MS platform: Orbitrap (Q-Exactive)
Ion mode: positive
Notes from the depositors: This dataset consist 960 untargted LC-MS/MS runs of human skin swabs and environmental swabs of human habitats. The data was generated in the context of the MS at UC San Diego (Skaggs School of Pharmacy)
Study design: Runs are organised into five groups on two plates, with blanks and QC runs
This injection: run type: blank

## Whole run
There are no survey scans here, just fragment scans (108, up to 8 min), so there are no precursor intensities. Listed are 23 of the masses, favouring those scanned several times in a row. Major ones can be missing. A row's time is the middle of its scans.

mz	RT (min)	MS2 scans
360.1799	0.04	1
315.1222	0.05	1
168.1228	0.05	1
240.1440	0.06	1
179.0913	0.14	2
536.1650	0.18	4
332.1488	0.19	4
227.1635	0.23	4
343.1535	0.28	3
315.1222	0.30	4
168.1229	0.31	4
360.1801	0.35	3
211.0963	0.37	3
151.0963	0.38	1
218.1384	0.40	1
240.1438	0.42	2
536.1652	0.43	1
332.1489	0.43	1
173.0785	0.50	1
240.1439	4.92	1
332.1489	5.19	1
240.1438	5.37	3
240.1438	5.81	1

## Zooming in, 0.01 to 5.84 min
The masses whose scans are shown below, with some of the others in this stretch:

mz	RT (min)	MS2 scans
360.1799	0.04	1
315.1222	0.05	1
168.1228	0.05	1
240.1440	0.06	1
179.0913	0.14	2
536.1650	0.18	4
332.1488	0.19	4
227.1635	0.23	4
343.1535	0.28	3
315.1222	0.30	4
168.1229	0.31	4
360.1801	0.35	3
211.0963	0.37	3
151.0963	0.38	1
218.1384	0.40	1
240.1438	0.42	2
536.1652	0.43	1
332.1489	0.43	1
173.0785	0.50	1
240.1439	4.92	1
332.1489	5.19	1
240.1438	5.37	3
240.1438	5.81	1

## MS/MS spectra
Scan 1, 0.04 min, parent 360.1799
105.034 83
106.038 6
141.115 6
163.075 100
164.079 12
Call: [M+NH4]+ of C20H22O5; best candidate, uncertain: Di(propylene glycol) dibenzoate, CC(COCC(C)OC(=O)c1ccccc1)OC(=O)c1ccccc1. Likely class: Benzene and substituted derivatives.
Fragment ions:
105.034 C7H5O+
163.075 C10H11O2+ (C10H15NO3 lost)
Candidates for C20H22O5 [M+NH4]+, with the chance of each:
Di(propylene glycol) dibenzoate, CC(COCC(C)OC(=O)c1ccccc1)OC(=O)c1ccccc1: 63%
2-(2-benzoyloxypropoxy)propyl benzoate, CC(COC(=O)c1ccccc1)OCC(C)OC(=O)c1ccccc1: 14%
2-(1-benzoyloxypropan-2-yloxy)propyl benzoate, CC(COC(=O)c1ccccc1)OC(C)COC(=O)c1ccccc1: 6%
3-(3-benzoyloxypropoxy)propyl benzoate, O=C(OCCCOCCCOC(=O)c1ccccc1)c1ccccc1: 4%
something else: 13%

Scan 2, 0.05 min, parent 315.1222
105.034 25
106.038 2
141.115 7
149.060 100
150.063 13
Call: Likely Diethylene glycol dibenzoate, O=C(OCCOCCOC(=O)c1ccccc1)c1ccccc1 (C18H18O5, [M+H]+).
Fragment ions:
105.034 C7H5O+ benzoyl
149.060 C9H9O2+ (piece *CCOC(=O)c1ccccc1)
Candidates for C18H18O5 [M+H]+, with the chance of each:
Diethylene glycol dibenzoate, O=C(OCCOCCOC(=O)c1ccccc1)c1ccccc1: 84%
something else: 16%

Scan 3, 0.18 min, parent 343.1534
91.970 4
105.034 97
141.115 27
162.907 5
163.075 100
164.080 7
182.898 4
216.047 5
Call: [M+H]+ of C20H22O5; best candidate, uncertain: Di(propylene glycol) dibenzoate, CC(COCC(C)OC(=O)c1ccccc1)OC(=O)c1ccccc1. Likely class: Benzene and substituted derivatives.
Fragment ions:
105.034 C7H5O+
163.075 C10H11O2+ (C10H12O3 lost)
Candidates for C20H22O5 [M+H]+, with the chance of each:
Di(propylene glycol) dibenzoate, CC(COCC(C)OC(=O)c1ccccc1)OC(=O)c1ccccc1: 59%
2-(2-benzoyloxypropoxy)propyl benzoate, CC(COC(=O)c1ccccc1)OCC(C)OC(=O)c1ccccc1: 11%
3-(3-benzoyloxypropoxy)propyl benzoate, O=C(OCCCOCCCOC(=O)c1ccccc1)c1ccccc1: 10%
2-(1-benzoyloxypropan-2-yloxy)propyl benzoate, CC(COC(=O)c1ccccc1)OC(C)COC(=O)c1ccccc1: 9%
something else: 11%

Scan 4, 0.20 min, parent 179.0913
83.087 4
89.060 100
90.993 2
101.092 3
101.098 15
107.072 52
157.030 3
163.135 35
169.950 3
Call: C7H15O5+; most likely C7H14O5 as [M+H]+. No structure assigned. Some main peaks are unassigned, so the spectrum may be mixed.

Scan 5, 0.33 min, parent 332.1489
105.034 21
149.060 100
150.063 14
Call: Likely Diethylene glycol dibenzoate, O=C(OCCOCCOC(=O)c1ccccc1)c1ccccc1 (C18H18O5, [M+NH4]+). Likely class: Benzene and substituted derivatives.
Fragment ions:
105.034 C7H5O+ benzoyl
149.060 C9H9O2+ (piece *CCOC(=O)c1ccccc1)
Candidates for C18H18O5 [M+NH4]+, with the chance of each:
Diethylene glycol dibenzoate, O=C(OCCOCCOC(=O)c1ccccc1)c1ccccc1: 81%
something else: 19%

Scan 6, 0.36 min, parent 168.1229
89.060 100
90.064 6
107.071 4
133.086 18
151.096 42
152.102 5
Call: Likely Triethylene glycol, OCCOCCOCCO (C6H14O4, [M+NH4]+). Likely class: Organooxygen compounds.
Fragment ions:
89.060 C4H9O2+ (piece *CCOCCO)
133.086 C6H13O3+ (H2O + NH3 lost)
151.096 C6H15O4+ (NH3 lost)
Candidates for C6H14O4 [M+NH4]+, with the chance of each:
Triethylene glycol, OCCOCCOCCO: 81%
something else: 19%

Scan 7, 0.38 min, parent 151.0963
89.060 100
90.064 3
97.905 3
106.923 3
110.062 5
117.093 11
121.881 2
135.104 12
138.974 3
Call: Appears at about the same time as scan 6, and the two masses fit one molecule, C6H14O4, as [M+NH4]+ there and [M+H]+ here. That would make the ion C6H15O4+.
Fragment ions:
89.060 C4H9O2+ (C2H6O2 lost)
Candidates for C6H14O4 [M+H]+, with the chance of each:
Triethylene glycol, OCCOCCOCCO: 49%
something else: 51%

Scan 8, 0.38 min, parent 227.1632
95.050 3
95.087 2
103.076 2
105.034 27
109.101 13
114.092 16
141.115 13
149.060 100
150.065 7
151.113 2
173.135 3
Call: Tentative composition C13H23O3+. The call may need more than this one scan. Some main peaks are unassigned, so the spectrum may be mixed.

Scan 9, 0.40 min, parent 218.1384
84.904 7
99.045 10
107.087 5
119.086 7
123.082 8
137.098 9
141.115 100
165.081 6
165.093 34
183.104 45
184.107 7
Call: The ion is C10H20NO4+.
Fragment ions:
99.045 C5H7O2+ (C5H13NO2 lost)
119.086 C9H11+

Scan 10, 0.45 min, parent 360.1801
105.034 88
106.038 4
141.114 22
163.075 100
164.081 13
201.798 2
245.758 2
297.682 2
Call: This mass peaks at the same time as that of scan 3, and the two masses fit one molecule, C20H22O5, as [M+H]+ there and [M+NH4]+ here. [M+NH4]+ of C20H22O5; best candidate, uncertain: Di(propylene glycol) dibenzoate, CC(COCC(C)OC(=O)c1ccccc1)OC(=O)c1ccccc1. Likely class: Benzene and substituted derivatives.
Fragment ions:
105.034 C7H5O+
163.075 C10H11O2+ (C10H15NO3 lost)
Candidates for C20H22O5 [M+NH4]+, with the chance of each:
Di(propylene glycol) dibenzoate, CC(COCC(C)OC(=O)c1ccccc1)OC(=O)c1ccccc1: 62%
2-(2-benzoyloxypropoxy)propyl benzoate, CC(COC(=O)c1ccccc1)OCC(C)OC(=O)c1ccccc1: 14%
2-(1-benzoyloxypropan-2-yloxy)propyl benzoate, CC(COC(=O)c1ccccc1)OC(C)COC(=O)c1ccccc1: 6%
3-(3-benzoyloxypropoxy)propyl benzoate, O=C(OCCCOCCCOC(=O)c1ccccc1)c1ccccc1: 4%
something else: 14%

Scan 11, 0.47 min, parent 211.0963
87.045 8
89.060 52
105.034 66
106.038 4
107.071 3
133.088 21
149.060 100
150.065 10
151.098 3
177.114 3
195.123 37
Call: [M+H]+ of C11H14O4; best candidate, uncertain: 2-(2-Hydroxyethoxy)ethyl benzoate, O=C(OCCOCCO)c1ccccc1. Likely class: Benzene and substituted derivatives.
Fragment ions:
87.045 C4H7O2+ (C7H8O2 lost)
89.060 C4H9O2+ (C7H6O2 lost)
105.034 C7H5O+ (C4H10O3 lost)
149.060 C9H9O2+ (C2H6O2 lost)
Candidates for C11H14O4 [M+H]+, with the chance of each:
2-(2-Hydroxyethoxy)ethyl benzoate, O=C(OCCOCCO)c1ccccc1: 63%
something else: 37%

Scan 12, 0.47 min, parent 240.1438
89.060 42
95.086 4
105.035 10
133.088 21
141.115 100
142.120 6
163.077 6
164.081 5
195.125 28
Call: Tentative composition C9H22NO6+. The call may need more than this one scan.
Fragment ions:
89.060 C4H9O2+ (C5H13NO4 lost)

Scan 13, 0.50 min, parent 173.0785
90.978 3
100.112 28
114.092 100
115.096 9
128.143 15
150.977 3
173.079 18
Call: The ion is C6H14NaO4+. Another ion of the same compound would help confirm this. Some main peaks are unassigned, so the spectrum may be mixed.

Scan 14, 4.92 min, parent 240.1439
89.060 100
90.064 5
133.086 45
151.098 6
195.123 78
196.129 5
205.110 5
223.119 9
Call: [M+NH4]+ of C9H18O6; best candidate, uncertain: 2-[2-[2-(2-hydroxyethoxy)ethoxy]ethoxy]ethyl formate, O=COCCOCCOCCOCCO. Likely class: Carboxylic acids and derivatives.
Fragment ions:
89.060 C4H9O2+ (C5H13NO4 lost)
133.086 C6H13O3+ (C3H9NO3 lost)
195.123 C8H19O5+ (CH3NO lost)
Candidates for C9H18O6 [M+NH4]+, with the chance of each:
2-[2-[2-(2-hydroxyethoxy)ethoxy]ethoxy]ethyl formate, O=COCCOCCOCCOCCO: 63%
something else: 37%

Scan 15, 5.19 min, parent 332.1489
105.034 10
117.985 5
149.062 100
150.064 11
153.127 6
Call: Tentative composition C18H22NO5+. The call may need more than this one scan. Some main peaks are unassigned, so the spectrum may be mixed.

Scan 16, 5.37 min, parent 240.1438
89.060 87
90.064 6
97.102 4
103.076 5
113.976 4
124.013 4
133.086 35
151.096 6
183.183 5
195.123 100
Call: [M+NH4]+ of C9H18O6; best candidate, uncertain: 2-[2-[2-(2-hydroxyethoxy)ethoxy]ethoxy]ethyl formate, O=COCCOCCOCCOCCO. Likely class: Carboxylic acids and derivatives.
Fragment ions:
89.060 C4H9O2+ (C5H13NO4 lost)
97.102 C7H13+
103.076 C5H11O2+ (C4H11NO4 lost)
133.086 C6H13O3+ (C3H9NO3 lost)
151.096 C6H15O4+ (C3H7NO2 lost)
195.123 C8H19O5+ (CH3NO lost)
Candidates for C9H18O6 [M+NH4]+, with the chance of each:
2-[2-[2-(2-hydroxyethoxy)ethoxy]ethoxy]ethyl formate, O=COCCOCCOCCOCCO: 62%
something else: 38%

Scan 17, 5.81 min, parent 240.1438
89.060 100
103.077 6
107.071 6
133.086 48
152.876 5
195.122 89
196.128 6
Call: The ion is C9H22NO6+. Likely class: Carboxylic acids and derivatives.
Fragment ions:
89.060 C4H9O2+ (C5H13NO4 lost)
107.071 C4H11O3+ (C5H11NO3 lost)
133.086 C6H13O3+ (C3H9NO3 lost)
195.122 C8H19O5+ (CH3NO lost)

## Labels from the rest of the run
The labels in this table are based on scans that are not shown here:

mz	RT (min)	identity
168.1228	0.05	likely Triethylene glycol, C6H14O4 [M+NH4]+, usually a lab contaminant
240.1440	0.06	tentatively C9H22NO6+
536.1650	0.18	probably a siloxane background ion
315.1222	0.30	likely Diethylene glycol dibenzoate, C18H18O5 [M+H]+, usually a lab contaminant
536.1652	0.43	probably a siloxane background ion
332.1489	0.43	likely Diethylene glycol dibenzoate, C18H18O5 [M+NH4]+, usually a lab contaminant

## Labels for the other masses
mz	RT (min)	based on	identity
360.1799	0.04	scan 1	tentatively Di(propylene glycol) dibenzoate, C20H22O5 [M+NH4]+, usually a lab contaminant
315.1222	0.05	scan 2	likely Diethylene glycol dibenzoate, C18H18O5 [M+H]+, usually a lab contaminant
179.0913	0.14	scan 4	probably C7H14O5 [M+H]+ (the spectrum may be mixed)
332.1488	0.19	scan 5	likely Diethylene glycol dibenzoate, C18H18O5 [M+NH4]+, usually a lab contaminant
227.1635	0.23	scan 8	tentatively C13H23O3+ (the spectrum may be mixed)
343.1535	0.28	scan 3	tentatively Di(propylene glycol) dibenzoate, C20H22O5 [M+H]+, usually a lab contaminant
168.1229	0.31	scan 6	likely Triethylene glycol, C6H14O4 [M+NH4]+, usually a lab contaminant
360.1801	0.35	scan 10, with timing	probably [M+NH4]+ of the molecule that gives 343.1535 (tentatively Di(propylene glycol) dibenzoate), usually a lab contaminant
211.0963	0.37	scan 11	tentatively 2-(2-Hydroxyethoxy)ethyl benzoate, C11H14O4 [M+H]+, usually a lab contaminant
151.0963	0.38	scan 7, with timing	probably [M+H]+ of the molecule that gives 168.1229 (likely Triethylene glycol), usually a lab contaminant
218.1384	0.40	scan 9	C10H20NO4+
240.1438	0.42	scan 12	tentatively C9H22NO6+
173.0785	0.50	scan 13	probably C6H14NaO4+ (the spectrum may be mixed)
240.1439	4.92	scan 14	tentatively 2-[2-[2-(2-hydroxyethoxy)ethoxy]ethoxy]ethyl formate, C9H18O6 [M+NH4]+, usually a lab contaminant
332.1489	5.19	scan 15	tentatively C18H22NO5+ (the spectrum may be mixed)
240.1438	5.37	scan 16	tentatively 2-[2-[2-(2-hydroxyethoxy)ethoxy]ethoxy]ethyl formate, C9H18O6 [M+NH4]+, usually a lab contaminant
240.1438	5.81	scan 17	C9H22NO6+

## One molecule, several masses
- At 0.28 min, 2 masses probably come from one molecule, tentatively Di(propylene glycol) dibenzoate (C20H22O5), usually a lab contaminant: 343.1535 [M+H]+ and 360.1801 [M+NH4]+.
- At 0.31 min, 2 masses probably come from one molecule, likely Triethylene glycol (C6H14O4), usually a lab contaminant: 168.1229 [M+NH4]+ and 151.0963 [M+H]+.